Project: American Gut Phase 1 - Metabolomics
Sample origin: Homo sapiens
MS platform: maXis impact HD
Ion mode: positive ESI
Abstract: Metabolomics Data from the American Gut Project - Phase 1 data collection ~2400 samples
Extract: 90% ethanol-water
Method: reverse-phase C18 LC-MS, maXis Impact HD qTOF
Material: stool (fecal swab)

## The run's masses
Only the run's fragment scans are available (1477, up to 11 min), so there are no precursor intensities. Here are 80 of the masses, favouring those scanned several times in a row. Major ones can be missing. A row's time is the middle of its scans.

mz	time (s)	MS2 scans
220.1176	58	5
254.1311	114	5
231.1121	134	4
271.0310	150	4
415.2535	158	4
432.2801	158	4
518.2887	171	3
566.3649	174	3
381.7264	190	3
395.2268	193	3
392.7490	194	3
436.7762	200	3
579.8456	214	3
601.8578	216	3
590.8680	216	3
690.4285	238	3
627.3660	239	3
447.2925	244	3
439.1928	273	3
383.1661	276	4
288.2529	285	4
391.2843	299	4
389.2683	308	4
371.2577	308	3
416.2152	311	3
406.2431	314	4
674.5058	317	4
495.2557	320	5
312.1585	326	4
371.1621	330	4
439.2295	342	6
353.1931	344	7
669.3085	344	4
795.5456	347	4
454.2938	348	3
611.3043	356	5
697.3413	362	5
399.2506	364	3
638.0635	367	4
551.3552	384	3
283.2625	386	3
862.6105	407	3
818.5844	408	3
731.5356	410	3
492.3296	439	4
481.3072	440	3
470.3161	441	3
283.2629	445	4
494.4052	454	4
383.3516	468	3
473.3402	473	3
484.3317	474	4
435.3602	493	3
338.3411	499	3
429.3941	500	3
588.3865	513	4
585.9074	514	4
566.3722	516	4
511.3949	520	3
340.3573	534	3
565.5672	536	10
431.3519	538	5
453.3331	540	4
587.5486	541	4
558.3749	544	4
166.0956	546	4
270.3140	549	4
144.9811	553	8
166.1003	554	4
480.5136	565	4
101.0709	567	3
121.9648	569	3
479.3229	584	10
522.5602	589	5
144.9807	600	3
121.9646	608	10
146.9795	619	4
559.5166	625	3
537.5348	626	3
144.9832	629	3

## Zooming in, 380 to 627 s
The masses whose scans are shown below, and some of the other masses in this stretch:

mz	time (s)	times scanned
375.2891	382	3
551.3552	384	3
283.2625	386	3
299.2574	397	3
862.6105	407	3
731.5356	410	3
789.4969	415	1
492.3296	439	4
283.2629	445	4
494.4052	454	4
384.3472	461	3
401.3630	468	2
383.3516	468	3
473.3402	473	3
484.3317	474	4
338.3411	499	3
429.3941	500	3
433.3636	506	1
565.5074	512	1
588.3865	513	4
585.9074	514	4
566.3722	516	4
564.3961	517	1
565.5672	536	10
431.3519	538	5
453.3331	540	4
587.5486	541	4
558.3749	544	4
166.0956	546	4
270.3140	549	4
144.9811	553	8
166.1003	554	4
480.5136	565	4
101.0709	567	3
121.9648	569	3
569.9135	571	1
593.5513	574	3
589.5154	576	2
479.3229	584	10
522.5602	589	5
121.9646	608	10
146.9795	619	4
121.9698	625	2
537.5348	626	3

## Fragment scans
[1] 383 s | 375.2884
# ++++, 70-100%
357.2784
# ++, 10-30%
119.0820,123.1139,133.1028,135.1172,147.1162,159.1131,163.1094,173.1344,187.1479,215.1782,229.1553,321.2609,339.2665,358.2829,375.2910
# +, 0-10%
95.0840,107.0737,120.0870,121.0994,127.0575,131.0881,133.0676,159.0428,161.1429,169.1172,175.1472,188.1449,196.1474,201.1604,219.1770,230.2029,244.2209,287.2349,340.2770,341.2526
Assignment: Composition C24H39O3+; not identified further.
Peak formulas, by exact mass: 375.2910: C24H39O3+ (precursor); 357.2784: C24H37O2+ (loss of H2O); 339.2665: C24H35O+ (loss of 2 H2O); 287.2349: C20H31O+ (loss of C4H8O2); 215.1782: C16H23+; 187.1479: C14H19+; 175.1472: C13H19+; 159.0428: C10H7O2+; 147.1162: C11H15+; 135.1172: C10H15+

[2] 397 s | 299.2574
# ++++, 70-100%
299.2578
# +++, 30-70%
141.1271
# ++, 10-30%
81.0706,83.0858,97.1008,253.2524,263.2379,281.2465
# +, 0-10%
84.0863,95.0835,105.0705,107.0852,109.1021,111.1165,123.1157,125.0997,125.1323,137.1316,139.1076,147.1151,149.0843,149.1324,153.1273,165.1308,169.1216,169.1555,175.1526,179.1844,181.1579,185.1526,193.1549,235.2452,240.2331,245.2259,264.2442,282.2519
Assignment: Composition C18H35O3+; not identified further.
Peak formulas, by exact mass: 299.2578: C18H35O3+ (precursor); 281.2465: C18H33O2+ (loss of H2O); 263.2379: C18H31O+ (loss of 2 H2O); 253.2524: C17H33O+ (loss of CH2O2); 245.2259: C18H29+ (loss of 3 H2O); 185.1526: C11H21O2+; 181.1579: C12H21O+; 169.1216: C10H17O2+; 153.1273: C10H17O+; 149.1324: C11H17+; 141.1271: C9H17O+; 137.1316: C10H17+; 125.1323: C9H17+; 123.1157: C9H15+; 111.1165: C8H15+; 107.0852: C8H11+; 105.0705: C8H9+; 97.1008: C7H13+; 83.0858: C6H11+; 81.0706: C6H9+

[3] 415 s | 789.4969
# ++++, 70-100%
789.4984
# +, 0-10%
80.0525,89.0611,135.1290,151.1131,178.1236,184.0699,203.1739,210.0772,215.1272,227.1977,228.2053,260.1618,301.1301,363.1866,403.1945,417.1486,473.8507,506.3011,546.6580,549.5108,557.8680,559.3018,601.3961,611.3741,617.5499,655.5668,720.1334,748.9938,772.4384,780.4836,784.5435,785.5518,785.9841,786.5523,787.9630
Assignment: Composition C39H74NaO14+; not identified further. Another ion of the same compound would help confirm this.

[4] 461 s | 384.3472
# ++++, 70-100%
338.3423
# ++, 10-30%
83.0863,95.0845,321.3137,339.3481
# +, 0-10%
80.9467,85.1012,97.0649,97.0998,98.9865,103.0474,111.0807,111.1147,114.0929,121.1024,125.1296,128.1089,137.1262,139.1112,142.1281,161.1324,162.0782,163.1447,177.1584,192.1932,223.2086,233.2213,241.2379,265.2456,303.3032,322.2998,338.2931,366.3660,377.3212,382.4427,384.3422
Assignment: Composition C23H46NO3+; not identified further.
Peak formulas, by exact mass: 384.3422: C23H46NO3+ (precursor); 338.3423: C22H44NO+ (loss of CH2O2); 321.3137: C22H41O+ (loss of CH5NO2); 161.1324: C12H17+; 139.1112: C9H15O+; 111.0807: C7H11O+; 97.0649: C6H9O+; 95.0845: C7H11+; 85.1012: C6H13+; 83.0863: C6H11+

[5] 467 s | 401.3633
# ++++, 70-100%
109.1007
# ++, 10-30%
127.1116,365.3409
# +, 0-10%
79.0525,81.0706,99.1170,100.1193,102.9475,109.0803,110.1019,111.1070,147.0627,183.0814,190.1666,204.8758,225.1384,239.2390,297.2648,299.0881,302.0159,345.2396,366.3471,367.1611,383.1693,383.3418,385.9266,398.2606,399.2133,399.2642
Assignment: Composition C24H49O4+; not identified further. Another ion of the same compound would help confirm this.
Peak formulas, by exact mass: 365.3409: C24H45O2+ (loss of 2 H2O); 127.1116: C8H15O+; 109.1007: C8H13+; 81.0706: C6H9+

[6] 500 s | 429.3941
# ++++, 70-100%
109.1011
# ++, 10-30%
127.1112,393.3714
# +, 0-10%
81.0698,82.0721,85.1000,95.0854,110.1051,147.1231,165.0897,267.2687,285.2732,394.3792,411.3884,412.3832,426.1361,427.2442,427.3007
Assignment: Ion C26H53O4+, likely [M+H]+ of C26H52O4; structure open.
Peak formulas, by exact mass: 393.3714: C26H49O2+ (loss of 2 H2O); 267.2687: C18H35O+; 127.1112: C8H15O+; 109.1011: C8H13+; 81.0698: C6H9+

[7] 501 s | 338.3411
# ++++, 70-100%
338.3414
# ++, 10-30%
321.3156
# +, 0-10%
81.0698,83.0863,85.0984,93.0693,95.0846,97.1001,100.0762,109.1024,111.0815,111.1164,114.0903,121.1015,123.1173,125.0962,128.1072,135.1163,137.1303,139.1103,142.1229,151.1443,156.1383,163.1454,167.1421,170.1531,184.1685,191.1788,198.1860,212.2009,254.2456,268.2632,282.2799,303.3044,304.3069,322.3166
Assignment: Ion C22H44NO+, likely [M+H]+ of C22H43NO; structure open.
Peak formulas, by exact mass: 338.3414: C22H44NO+ (precursor); 321.3156: C22H41O+ (loss of NH3); 303.3044: C22H39+ (loss of H2O + NH3); 282.2799: C18H36NO+ (loss of C4H8); 268.2632: C17H34NO+ (loss of C5H10); 212.2009: C13H26NO+; 198.1860: C12H24NO+; 184.1685: C11H22NO+; 170.1531: C10H20NO+; 167.1421: C11H19O+; 156.1383: C9H18NO+; 142.1229: C8H16NO+; 135.1163: C10H15+; 128.1072: C7H14NO+; 125.0962: C8H13O+; 123.1173: C9H15+; 121.1015: C9H13+; 114.0903: C6H12NO+; 111.1164: C8H15+; 100.0762: C5H10NO+; 97.1001: C7H13+; 95.0846: C7H11+; 93.0693: C7H9+; 83.0863: C6H11+; 81.0698: C6H9+

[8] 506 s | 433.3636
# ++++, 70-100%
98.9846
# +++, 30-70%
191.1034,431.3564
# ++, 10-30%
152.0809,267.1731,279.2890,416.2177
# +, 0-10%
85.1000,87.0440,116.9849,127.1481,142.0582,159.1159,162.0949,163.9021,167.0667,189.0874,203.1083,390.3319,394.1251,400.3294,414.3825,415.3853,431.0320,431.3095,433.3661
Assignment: Ion formula probably C26H50NaO3+. Another ion of the same compound would help confirm this.

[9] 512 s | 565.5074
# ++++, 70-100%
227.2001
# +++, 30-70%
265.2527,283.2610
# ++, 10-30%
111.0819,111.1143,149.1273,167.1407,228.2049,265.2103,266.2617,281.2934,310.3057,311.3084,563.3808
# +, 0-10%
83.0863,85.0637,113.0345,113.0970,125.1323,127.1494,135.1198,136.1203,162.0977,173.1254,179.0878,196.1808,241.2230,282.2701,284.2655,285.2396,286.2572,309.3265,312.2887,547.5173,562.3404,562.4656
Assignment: By mass alone: 149.1273 C6H17N2O2+, 125.1323 C9H17+, 83.0863 C6H11+. Formula: undetermined. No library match.

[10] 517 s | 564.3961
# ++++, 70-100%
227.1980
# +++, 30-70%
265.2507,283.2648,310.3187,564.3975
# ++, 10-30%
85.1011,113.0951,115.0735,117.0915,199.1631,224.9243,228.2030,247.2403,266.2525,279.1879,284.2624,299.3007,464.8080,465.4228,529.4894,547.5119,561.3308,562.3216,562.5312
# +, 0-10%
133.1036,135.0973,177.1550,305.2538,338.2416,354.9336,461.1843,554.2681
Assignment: By mass alone: 117.0915 C6H13O2+, 85.1011 C6H13+. Formula: undetermined. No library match.

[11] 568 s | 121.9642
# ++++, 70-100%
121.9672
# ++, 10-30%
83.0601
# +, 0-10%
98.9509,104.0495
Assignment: Reads as inorganic or metal-containing ion. This scan alone may not settle the call.

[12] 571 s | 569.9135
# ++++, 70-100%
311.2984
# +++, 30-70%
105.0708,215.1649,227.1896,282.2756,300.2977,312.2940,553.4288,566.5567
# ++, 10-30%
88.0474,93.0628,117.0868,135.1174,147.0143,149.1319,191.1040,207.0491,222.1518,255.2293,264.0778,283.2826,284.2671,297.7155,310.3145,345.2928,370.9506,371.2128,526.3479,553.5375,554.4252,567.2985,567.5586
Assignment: By mass alone: 149.1319 C11H17+, 135.1174 C10H15+. Formula: undetermined. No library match.

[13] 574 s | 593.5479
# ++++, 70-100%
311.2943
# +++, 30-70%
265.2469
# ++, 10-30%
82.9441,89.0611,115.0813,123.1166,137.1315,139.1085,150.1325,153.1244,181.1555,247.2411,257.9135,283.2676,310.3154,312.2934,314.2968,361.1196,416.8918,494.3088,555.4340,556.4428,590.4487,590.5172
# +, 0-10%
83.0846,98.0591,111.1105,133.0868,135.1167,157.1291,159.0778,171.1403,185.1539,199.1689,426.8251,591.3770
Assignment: Ion formula probably C38H73O4+. This scan alone may not settle the call. Much of the strong signal is not assigned to this ion.

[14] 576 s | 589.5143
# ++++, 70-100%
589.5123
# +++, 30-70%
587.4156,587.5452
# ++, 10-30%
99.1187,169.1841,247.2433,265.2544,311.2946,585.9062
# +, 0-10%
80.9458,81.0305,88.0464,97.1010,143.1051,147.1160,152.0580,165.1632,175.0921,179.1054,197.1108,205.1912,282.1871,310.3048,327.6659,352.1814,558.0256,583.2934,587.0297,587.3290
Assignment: Composition C36H70NaO4+; not identified further. Another ion of the same compound would help confirm this.

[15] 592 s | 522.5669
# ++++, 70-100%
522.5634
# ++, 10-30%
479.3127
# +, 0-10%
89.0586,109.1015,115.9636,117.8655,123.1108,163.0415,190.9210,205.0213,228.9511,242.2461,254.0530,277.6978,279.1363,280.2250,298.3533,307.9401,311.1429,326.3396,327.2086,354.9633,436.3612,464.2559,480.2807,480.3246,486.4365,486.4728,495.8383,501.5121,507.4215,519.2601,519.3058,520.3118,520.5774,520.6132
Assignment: By mass alone: 109.1015 C8H13+, 89.0586 C4H9O2+. Formula: undetermined. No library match.

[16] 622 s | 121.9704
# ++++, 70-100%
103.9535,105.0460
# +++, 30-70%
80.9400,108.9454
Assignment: Reads as inorganic or metal-containing ion.

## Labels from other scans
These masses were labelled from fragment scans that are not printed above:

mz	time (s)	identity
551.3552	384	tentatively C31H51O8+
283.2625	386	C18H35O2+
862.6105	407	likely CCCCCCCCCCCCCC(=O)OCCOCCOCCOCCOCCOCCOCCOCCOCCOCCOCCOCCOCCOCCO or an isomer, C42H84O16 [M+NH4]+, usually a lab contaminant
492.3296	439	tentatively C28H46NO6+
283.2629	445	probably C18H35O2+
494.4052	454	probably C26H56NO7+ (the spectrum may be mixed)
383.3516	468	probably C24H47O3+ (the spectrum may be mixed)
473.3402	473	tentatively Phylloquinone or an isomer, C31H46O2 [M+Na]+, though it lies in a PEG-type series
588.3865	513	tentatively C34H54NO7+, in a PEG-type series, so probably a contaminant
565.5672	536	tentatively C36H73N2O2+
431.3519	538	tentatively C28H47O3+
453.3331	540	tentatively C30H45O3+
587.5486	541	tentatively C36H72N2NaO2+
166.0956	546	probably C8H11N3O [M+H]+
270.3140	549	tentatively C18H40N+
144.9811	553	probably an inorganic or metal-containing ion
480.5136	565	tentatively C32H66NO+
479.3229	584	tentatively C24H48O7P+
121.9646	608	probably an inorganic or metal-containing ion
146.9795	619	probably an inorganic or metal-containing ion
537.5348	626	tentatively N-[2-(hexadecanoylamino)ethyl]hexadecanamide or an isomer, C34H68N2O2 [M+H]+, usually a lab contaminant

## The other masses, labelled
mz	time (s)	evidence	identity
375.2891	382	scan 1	C24H39O3+
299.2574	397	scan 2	C18H35O3+
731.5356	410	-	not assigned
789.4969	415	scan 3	probably C39H74NaO14+
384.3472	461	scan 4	C23H46NO3+
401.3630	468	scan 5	probably C24H49O4+
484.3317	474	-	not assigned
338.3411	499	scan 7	probably C22H43NO [M+H]+
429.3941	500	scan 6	probably C26H52O4 [M+H]+
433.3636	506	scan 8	tentatively C26H50NaO3+
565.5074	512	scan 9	not assigned
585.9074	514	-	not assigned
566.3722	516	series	probably an ethoxylated polymer, one of a series with steps of C2H4O
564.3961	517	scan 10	not assigned
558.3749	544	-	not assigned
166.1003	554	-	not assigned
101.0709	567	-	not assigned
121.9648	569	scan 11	probably an inorganic or metal-containing ion
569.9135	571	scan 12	not assigned
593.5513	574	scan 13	tentatively C38H73O4+ (the spectrum may be mixed)
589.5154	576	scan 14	probably C36H70NaO4+
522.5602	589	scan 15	not assigned
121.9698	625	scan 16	probably an inorganic or metal-containing ion